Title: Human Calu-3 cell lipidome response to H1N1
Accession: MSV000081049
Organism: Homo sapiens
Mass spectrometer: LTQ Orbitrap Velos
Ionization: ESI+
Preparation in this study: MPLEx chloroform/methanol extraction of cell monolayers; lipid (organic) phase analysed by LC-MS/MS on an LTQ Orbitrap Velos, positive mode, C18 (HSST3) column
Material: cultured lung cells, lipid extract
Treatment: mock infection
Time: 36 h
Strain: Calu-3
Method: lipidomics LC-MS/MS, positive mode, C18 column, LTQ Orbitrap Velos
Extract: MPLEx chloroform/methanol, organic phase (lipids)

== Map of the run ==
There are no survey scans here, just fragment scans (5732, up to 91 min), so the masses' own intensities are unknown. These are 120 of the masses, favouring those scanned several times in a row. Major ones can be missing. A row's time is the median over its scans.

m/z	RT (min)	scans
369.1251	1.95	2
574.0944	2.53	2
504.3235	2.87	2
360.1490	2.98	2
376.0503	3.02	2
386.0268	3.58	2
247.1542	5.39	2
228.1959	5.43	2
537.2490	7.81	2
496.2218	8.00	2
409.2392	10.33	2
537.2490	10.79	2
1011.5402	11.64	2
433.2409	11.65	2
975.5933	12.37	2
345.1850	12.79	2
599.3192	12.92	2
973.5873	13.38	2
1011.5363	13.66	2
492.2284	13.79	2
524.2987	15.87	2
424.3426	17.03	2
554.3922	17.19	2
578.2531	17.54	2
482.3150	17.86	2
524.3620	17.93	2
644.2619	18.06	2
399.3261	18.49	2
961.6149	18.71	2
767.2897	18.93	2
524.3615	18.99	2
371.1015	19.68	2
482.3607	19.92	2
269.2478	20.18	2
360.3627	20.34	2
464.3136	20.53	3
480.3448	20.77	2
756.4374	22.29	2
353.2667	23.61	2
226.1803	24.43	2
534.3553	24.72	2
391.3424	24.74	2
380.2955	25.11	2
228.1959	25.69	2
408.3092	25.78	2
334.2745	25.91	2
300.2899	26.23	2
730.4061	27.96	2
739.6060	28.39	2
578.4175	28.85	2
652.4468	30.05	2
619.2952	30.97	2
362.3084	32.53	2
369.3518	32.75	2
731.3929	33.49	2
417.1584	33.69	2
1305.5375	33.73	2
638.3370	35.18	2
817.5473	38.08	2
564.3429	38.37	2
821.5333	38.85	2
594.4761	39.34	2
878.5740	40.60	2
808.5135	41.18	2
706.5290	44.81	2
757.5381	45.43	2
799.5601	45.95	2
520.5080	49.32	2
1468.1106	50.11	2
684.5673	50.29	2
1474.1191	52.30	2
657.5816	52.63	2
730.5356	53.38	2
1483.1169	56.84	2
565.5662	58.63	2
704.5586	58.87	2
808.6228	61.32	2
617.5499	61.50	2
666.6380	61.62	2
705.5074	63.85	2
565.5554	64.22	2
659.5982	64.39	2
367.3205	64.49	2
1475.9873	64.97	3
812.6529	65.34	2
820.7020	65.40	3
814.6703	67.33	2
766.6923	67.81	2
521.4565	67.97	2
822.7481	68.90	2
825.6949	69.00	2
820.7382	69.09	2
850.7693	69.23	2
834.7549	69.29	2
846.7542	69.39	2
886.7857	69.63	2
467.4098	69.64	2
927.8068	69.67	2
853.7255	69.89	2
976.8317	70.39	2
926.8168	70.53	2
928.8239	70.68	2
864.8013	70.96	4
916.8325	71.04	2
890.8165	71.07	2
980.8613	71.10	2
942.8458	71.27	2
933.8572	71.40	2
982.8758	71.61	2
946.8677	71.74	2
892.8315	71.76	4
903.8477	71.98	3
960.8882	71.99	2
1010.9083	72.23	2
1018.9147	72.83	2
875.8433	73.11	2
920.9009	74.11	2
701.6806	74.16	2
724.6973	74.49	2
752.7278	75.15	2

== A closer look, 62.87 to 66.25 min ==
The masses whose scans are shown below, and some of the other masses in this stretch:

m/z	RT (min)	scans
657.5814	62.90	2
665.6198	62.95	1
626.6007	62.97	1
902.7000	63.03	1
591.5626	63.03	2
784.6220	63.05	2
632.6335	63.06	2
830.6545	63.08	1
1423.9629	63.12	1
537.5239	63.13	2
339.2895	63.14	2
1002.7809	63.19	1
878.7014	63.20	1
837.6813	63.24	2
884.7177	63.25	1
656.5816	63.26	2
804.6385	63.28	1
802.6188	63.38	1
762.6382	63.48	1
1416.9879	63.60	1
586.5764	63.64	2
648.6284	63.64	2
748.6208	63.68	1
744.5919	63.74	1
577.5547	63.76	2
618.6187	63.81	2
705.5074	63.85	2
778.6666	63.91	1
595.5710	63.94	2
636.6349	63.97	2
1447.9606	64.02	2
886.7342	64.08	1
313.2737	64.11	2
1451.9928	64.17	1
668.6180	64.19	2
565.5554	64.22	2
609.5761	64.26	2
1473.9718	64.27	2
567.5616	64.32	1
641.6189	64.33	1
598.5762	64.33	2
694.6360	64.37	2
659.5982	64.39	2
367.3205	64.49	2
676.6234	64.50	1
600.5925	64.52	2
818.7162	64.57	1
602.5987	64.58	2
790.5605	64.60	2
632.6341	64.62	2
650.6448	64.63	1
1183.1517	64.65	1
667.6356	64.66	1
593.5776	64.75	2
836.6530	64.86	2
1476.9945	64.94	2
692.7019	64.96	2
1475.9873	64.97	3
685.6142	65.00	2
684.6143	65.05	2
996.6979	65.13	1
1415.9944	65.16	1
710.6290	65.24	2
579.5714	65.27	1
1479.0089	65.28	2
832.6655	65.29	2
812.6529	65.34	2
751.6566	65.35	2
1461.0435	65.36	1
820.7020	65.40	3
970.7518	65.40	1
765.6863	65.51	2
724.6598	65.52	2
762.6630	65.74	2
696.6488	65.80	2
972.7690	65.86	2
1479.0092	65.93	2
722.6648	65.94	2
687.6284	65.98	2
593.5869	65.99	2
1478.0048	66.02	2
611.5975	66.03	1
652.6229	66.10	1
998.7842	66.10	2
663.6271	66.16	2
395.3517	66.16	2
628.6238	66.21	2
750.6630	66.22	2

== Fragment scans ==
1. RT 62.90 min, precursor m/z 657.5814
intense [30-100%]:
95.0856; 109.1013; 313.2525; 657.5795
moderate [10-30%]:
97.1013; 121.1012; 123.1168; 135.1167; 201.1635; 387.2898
Ion formula probably C43H77O4+.
Assigned peaks:
- 657.5795 = C43H77O4+ (precursor)
- 387.2898 = C25H39O3+
- 313.2525 = C22H33O+
- 201.1635 = C15H21+
- 135.1167 = C10H15+
- 123.1168 = C9H15+
- 121.1012 = C9H13+
- 109.1013 = C8H13+
- 97.1013 = C7H13+
- 95.0856 = C7H11+

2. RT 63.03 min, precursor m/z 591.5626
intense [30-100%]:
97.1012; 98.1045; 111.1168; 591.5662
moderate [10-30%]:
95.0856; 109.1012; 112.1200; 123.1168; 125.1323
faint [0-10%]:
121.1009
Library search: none. Formula: undetermined. Small ions: 125.1323 C9H17+, 123.1168 C9H15+, 121.1009 C9H13+, 111.1168 C8H15+, 109.1012 C8H13+, 97.1012 C7H13+, 95.0856 C7H11+.

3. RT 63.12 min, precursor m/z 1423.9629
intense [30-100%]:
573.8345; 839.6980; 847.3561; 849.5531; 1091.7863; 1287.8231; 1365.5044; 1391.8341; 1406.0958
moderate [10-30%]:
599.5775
Ion formula probably C79H141O17P2+. This ion alone may not settle the call.

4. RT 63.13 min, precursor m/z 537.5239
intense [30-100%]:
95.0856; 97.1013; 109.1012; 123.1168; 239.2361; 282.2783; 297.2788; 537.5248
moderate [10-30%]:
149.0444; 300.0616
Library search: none. Formula: undetermined. Small ions: 123.1168 C9H15+, 109.1012 C8H13+, 97.1013 C7H13+, 95.0856 C7H11+.

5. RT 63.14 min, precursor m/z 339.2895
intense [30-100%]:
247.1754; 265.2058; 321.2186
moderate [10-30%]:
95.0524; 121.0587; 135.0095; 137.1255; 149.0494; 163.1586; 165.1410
The ion is C21H39O3+. A better scan would help confirm this.

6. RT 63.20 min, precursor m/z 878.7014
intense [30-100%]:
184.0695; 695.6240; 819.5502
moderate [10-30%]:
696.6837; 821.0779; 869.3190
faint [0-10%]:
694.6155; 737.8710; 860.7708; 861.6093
Ion formula probably C52H97NO7P+.

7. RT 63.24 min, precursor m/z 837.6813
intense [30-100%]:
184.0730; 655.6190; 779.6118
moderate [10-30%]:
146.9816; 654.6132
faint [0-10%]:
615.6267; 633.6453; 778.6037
The ion is C47H95N2NaO6P+.
Assigned peaks:
- 146.9816 = C2H5NaO4P+

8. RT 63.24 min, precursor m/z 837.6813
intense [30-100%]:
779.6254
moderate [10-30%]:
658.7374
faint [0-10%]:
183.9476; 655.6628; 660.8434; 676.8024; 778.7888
Ion C47H95N2NaO6P+, likely [M+Na]+ of C47H95N2O6P; structure open. A better scan would help confirm this.
Assigned peaks:
- 779.6254 = C45H89NaO6P+ (C2H6N2 lost)

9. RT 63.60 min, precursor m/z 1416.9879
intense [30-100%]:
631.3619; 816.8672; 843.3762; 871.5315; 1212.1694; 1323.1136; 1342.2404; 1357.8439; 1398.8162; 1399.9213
Ion formula probably C77H144NO17P2+. A better scan would help confirm this. Some main peaks are unassigned, so the spectrum may be mixed.

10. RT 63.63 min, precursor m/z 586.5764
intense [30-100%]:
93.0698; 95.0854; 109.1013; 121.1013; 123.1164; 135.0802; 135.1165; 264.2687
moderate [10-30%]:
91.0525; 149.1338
Ion formula probably C36H76NO4+.
Assigned peaks:
- 264.2687 = C18H34N+
- 135.1165 = C10H15+
- 135.0802 = C9H11O+
- 123.1164 = C9H15+
- 121.1013 = C9H13+
- 109.1013 = C8H13+
- 95.0854 = C7H11+
- 93.0698 = C7H9+

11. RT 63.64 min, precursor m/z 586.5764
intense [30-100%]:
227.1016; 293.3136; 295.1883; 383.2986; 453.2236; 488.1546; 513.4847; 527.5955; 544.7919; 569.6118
Ion formula probably C36H76NO4+. A better scan would help confirm this.

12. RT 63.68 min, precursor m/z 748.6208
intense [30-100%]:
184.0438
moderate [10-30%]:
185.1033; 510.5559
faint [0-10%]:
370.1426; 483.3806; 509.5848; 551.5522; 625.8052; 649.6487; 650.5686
Ion formula probably C42H87NO7P+.

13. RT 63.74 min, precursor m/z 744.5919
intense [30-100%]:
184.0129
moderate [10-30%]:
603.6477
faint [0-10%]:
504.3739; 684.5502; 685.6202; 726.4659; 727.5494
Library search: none. Formula candidates: C42H83NO7P+, score 0.29.

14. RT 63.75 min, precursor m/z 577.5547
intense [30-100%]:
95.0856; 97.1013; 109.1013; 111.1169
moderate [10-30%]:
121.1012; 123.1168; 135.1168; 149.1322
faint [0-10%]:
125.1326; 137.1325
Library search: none. Formula candidates: C38H73O3+, score 0.85. If C38H73O3+: peaks explained: 149.1322 C11H17+, 137.1325 C10H17+, 135.1168 C10H15+, 125.1326 C9H17+, 123.1168 C9H15+, 121.1012 C9H13+, 111.1169 C8H15+, 109.1013 C8H13+, 97.1013 C7H13+, 95.0856 C7H11+.

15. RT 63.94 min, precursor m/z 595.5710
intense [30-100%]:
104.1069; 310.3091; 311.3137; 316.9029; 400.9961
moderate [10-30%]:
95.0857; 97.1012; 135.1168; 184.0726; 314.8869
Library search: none. Formula: undetermined. Small ions: 135.1168 C10H15+, 104.1069 C5H14NO+, 97.1012 C7H13+, 95.0857 C7H11+. Often a marker: 104.1069 (choline); isomers are possible.

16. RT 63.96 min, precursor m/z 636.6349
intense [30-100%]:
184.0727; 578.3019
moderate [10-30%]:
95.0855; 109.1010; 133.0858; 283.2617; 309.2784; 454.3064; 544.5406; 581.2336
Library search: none. Formula: undetermined. Small ions: 133.0858 C6H13O3+, 109.1010 C8H13+, 95.0855 C7H11+.

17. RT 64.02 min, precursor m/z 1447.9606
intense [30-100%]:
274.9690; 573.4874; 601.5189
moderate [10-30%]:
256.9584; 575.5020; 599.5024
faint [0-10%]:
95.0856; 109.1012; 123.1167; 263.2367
Ion formula probably C79H142NaO17P2+.
Assigned peaks:
- 274.9690 = C3H10NaO9P2+
- 256.9584 = C3H8NaO8P2+
- 109.1012 = C8H13+
- 95.0856 = C7H11+

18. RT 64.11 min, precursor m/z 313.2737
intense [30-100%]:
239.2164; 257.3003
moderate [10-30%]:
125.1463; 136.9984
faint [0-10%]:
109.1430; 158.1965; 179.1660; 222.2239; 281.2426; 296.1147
Ion formula probably C19H37O3+. A better scan would help confirm this. Some main peaks are unassigned, so the spectrum may be mixed.

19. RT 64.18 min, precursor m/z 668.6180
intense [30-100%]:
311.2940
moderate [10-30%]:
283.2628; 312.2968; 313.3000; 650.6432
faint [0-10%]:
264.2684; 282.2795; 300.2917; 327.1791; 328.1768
Ion formula probably C41H82NO5+.
Assigned peaks:
- 311.2940 = C20H39O2+
- 283.2628 = C18H35O2+
- 282.2795 = C18H36NO+
- 264.2684 = C18H34N+

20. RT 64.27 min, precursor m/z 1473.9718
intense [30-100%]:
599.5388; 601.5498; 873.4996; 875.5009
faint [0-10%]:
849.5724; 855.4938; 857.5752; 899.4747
Ion formula probably C81H144NaO17P2+. A better scan would help confirm this. Some main peaks are unassigned, so the spectrum may be mixed.

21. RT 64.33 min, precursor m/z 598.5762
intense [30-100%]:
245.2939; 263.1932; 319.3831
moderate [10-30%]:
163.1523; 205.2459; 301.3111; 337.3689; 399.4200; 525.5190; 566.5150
Ion formula probably C37H76NO4+. Some main peaks are unassigned, so the spectrum may be mixed.

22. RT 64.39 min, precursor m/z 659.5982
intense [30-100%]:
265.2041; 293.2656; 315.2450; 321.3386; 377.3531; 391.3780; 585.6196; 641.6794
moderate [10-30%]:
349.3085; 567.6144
Ion formula probably C43H79O4+.

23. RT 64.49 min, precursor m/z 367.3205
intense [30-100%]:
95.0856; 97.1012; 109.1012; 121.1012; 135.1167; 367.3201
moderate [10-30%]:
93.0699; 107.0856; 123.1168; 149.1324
Lipid MG 20:1 (C23H44O4, [M+H-H2O]+); chains and positions are not fixed.
Assigned peaks:
- 367.3201 = C23H43O3+ (precursor)
- 149.1324 = C11H17+
- 135.1167 = C10H15+
- 123.1168 = C9H15+
- 121.1012 = C9H13+
- 109.1012 = C8H13+
- 107.0856 = C8H11+
- 97.1012 = C7H13+
- 95.0856 = C7H11+
- 93.0699 = C7H9+

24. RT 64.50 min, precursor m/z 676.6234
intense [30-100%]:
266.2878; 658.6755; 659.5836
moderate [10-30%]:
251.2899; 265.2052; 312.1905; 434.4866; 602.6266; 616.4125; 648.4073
Ion formula probably C43H82NO4+. A better scan would help confirm this.

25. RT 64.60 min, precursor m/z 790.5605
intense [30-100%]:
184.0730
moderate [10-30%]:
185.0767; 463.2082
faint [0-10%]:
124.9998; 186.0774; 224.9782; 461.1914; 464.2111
Ion C42H81NO10P+, likely [M+H]+ of C42H80NO10P; structure open.
Assigned peaks:
- 463.2082 = C21H36O9P+
- 184.0730 = C5H15NO4P+

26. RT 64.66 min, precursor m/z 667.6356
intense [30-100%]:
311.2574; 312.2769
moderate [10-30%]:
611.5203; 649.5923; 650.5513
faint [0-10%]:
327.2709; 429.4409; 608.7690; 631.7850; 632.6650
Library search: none. Formula candidates: C41H83N2O4+, score 0.18.

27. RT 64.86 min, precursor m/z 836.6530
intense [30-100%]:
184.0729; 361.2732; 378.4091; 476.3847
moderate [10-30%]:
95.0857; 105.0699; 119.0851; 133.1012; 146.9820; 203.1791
The ion is C49H91NO7P+.
Assigned peaks:
- 476.3847 = C26H55NO4P+
- 378.4091 = C26H52N+
- 361.2732 = C23H37O3+
- 203.1791 = C15H23+
- 184.0729 = C5H15NO4P+
- 133.1012 = C10H13+
- 119.0851 = C9H11+
- 105.0699 = C8H9+
- 95.0857 = C7H11+

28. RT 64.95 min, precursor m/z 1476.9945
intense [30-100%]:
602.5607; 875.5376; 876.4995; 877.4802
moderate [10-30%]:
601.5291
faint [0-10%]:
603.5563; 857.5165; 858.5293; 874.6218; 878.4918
Ion formula probably C81H146NaO17P2+. The selected precursor is its M+1 isotope peak.

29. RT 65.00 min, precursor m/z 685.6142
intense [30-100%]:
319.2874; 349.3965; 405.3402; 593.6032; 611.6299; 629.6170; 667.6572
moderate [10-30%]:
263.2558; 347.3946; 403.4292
Ion formula probably C45H81O4+. A better scan would help confirm this.

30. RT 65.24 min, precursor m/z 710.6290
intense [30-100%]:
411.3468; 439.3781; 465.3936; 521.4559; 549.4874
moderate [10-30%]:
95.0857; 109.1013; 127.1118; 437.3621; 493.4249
[M+NH4]+ of TG 40:1, C43H80O6 (rule-based lipid annotation).
Assigned peaks:
- 549.4874 = C35H65O4+
- 521.4559 = C33H61O4+
- 493.4249 = C31H57O4+
- 465.3936 = C29H53O4+
- 439.3781 = C27H51O4+
- 437.3621 = C27H49O4+
- 411.3468 = C25H47O4+
- 127.1118 = C8H15O+
- 109.1013 = C8H13+
- 95.0857 = C7H11+

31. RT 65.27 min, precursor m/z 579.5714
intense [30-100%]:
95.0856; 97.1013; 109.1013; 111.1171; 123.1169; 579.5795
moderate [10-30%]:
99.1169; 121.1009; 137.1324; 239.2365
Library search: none. Formula candidates: C38H75O3+, score 0.84. Top candidate: [M+H]+ of C38H74O3. If C38H75O3+: peaks explained: 239.2365 C16H31O+, 137.1324 C10H17+, 123.1169 C9H15+, 121.1009 C9H13+, 111.1171 C8H15+, 109.1013 C8H13+, 99.1169 C7H15+, 97.1013 C7H13+, 95.0856 C7H11+.

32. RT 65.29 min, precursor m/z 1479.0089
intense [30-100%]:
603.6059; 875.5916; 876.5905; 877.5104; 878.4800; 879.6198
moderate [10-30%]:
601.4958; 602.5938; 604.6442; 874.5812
Ion formula probably C81H148NaO17P2+. The selected precursor is its M+1 isotope peak.

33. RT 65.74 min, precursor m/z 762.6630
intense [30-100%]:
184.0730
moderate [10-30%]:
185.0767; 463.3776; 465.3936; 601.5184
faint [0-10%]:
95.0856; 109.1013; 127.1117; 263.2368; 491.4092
[M+NH4]+ of TG 44:3, C47H84O6 (rule-based lipid annotation). Sum composition; the individual chains are not resolved.
Assigned peaks:
- 601.5184 = C39H69O4+
- 491.4092 = C31H55O4+
- 465.3936 = C29H53O4+
- 463.3776 = C29H51O4+
- 263.2368 = C18H31O+
- 127.1117 = C8H15O+
- 109.1013 = C8H13+
- 95.0856 = C7H11+

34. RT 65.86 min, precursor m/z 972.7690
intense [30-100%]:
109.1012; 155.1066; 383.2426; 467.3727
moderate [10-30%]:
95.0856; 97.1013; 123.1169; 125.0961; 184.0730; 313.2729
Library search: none. Formula: undetermined. Small ions: 155.1066 C9H15O2+, 125.0961 C8H13O+, 123.1169 C9H15+, 109.1012 C8H13+, 97.1013 C7H13+, 95.0856 C7H11+.

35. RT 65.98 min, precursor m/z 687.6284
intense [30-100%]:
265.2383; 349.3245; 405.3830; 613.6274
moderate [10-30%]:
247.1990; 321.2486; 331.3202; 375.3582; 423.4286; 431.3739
The ion is C45H83O4+. A better scan would help confirm this.

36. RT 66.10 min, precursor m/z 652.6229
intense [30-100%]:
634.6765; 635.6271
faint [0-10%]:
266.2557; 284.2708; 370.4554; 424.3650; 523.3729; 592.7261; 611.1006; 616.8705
Ion formula probably C41H82NO4+.

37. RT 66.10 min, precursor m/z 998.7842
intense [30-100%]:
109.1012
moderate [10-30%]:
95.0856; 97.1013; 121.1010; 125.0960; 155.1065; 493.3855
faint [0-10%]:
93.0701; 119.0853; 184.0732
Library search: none. Formula: undetermined. Small ions: 155.1065 C9H15O2+, 125.0960 C8H13O+, 121.1010 C9H13+, 119.0853 C9H11+, 109.1012 C8H13+, 97.1013 C7H13+, 95.0856 C7H11+, 93.0701 C7H9+.

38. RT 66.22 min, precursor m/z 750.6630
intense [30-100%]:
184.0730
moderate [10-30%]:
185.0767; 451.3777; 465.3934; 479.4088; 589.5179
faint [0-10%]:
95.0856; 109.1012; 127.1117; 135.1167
Level 3: TG 43:2 | C46H84O6 | [M+NH4]+. Only the total of carbons and double bonds is known.
Assigned peaks:
- 589.5179 = C38H69O4+
- 479.4088 = C30H55O4+
- 465.3934 = C29H53O4+
- 451.3777 = C28H51O4+
- 135.1167 = C10H15+
- 127.1117 = C8H15O+
- 109.1012 = C8H13+
- 95.0856 = C7H11+

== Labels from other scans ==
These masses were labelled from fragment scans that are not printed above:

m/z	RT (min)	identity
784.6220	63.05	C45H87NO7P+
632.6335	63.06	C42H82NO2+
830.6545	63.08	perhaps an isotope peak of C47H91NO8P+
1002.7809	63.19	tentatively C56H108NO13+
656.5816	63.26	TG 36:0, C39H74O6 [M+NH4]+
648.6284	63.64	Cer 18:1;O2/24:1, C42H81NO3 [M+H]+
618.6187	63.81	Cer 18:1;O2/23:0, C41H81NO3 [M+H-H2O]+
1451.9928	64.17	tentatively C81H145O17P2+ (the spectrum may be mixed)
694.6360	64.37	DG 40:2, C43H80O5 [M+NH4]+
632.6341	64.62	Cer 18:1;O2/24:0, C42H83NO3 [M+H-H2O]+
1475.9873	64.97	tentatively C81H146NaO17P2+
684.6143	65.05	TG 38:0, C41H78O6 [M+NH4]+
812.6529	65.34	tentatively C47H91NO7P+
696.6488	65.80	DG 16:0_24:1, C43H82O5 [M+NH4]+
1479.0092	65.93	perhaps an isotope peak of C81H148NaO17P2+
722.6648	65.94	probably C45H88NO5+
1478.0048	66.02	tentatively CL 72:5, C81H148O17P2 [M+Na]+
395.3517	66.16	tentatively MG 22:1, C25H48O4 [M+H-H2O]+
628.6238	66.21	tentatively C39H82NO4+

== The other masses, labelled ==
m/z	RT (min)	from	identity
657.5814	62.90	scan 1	tentatively C43H77O4+
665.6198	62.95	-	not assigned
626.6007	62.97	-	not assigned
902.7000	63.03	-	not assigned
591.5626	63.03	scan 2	not assigned
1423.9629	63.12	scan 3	tentatively C79H141O17P2+
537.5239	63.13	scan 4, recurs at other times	not assigned (perhaps background, or a peak's tail)
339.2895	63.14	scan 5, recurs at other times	probably C21H39O3+ (perhaps background, or a peak's tail)
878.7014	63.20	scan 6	tentatively C52H97NO7P+
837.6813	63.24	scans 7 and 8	probably C47H95N2O6P [M+Na]+
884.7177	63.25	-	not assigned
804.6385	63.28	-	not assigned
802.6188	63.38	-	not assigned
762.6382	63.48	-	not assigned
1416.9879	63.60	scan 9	tentatively C77H144NO17P2+ (the spectrum may be mixed)
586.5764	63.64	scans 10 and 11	tentatively C36H76NO4+
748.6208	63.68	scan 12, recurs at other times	tentatively C42H87NO7P+ (perhaps background, or a peak's tail)
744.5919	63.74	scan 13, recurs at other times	not assigned (perhaps background, or a peak's tail)
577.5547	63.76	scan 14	not assigned
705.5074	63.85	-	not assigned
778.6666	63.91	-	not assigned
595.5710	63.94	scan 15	not assigned
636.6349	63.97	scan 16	not assigned
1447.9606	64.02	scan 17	tentatively C79H142NaO17P2+
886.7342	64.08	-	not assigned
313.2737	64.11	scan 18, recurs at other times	tentatively C19H37O3+ (the spectrum may be mixed) (perhaps background, or a peak's tail)
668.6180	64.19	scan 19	tentatively C41H82NO5+
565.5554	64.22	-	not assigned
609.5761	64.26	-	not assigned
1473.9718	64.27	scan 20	tentatively C81H144NaO17P2+ (the spectrum may be mixed)
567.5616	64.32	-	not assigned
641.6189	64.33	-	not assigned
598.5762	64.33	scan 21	tentatively C37H76NO4+ (the spectrum may be mixed)
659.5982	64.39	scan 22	tentatively C43H79O4+
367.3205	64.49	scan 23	MG 20:1, C23H44O4 [M+H-H2O]+
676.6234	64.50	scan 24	tentatively C43H82NO4+
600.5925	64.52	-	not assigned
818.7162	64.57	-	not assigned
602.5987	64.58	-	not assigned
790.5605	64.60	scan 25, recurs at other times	probably C42H80NO10P [M+H]+ (perhaps background, or a peak's tail)
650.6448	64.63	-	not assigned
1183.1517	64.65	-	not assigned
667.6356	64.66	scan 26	not assigned
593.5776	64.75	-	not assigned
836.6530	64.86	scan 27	C49H91NO7P+
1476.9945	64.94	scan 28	perhaps an isotope peak of C81H146NaO17P2+
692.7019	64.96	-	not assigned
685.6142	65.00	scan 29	tentatively C45H81O4+
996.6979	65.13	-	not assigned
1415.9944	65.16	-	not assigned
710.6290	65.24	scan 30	TG 40:1, C43H80O6 [M+NH4]+
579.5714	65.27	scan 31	not assigned
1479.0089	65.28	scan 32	perhaps an isotope peak of C81H148NaO17P2+
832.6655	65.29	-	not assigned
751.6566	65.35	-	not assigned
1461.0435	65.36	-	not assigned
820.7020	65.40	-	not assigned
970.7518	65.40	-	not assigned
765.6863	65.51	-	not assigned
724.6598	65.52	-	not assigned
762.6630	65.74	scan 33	TG 44:3, C47H84O6 [M+NH4]+
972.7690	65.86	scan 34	not assigned
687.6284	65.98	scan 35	probably C45H83O4+
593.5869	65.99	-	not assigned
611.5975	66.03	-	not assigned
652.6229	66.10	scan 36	tentatively C41H82NO4+
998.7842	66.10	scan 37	not assigned
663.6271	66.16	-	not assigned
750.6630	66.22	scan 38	TG 43:2, C46H84O6 [M+NH4]+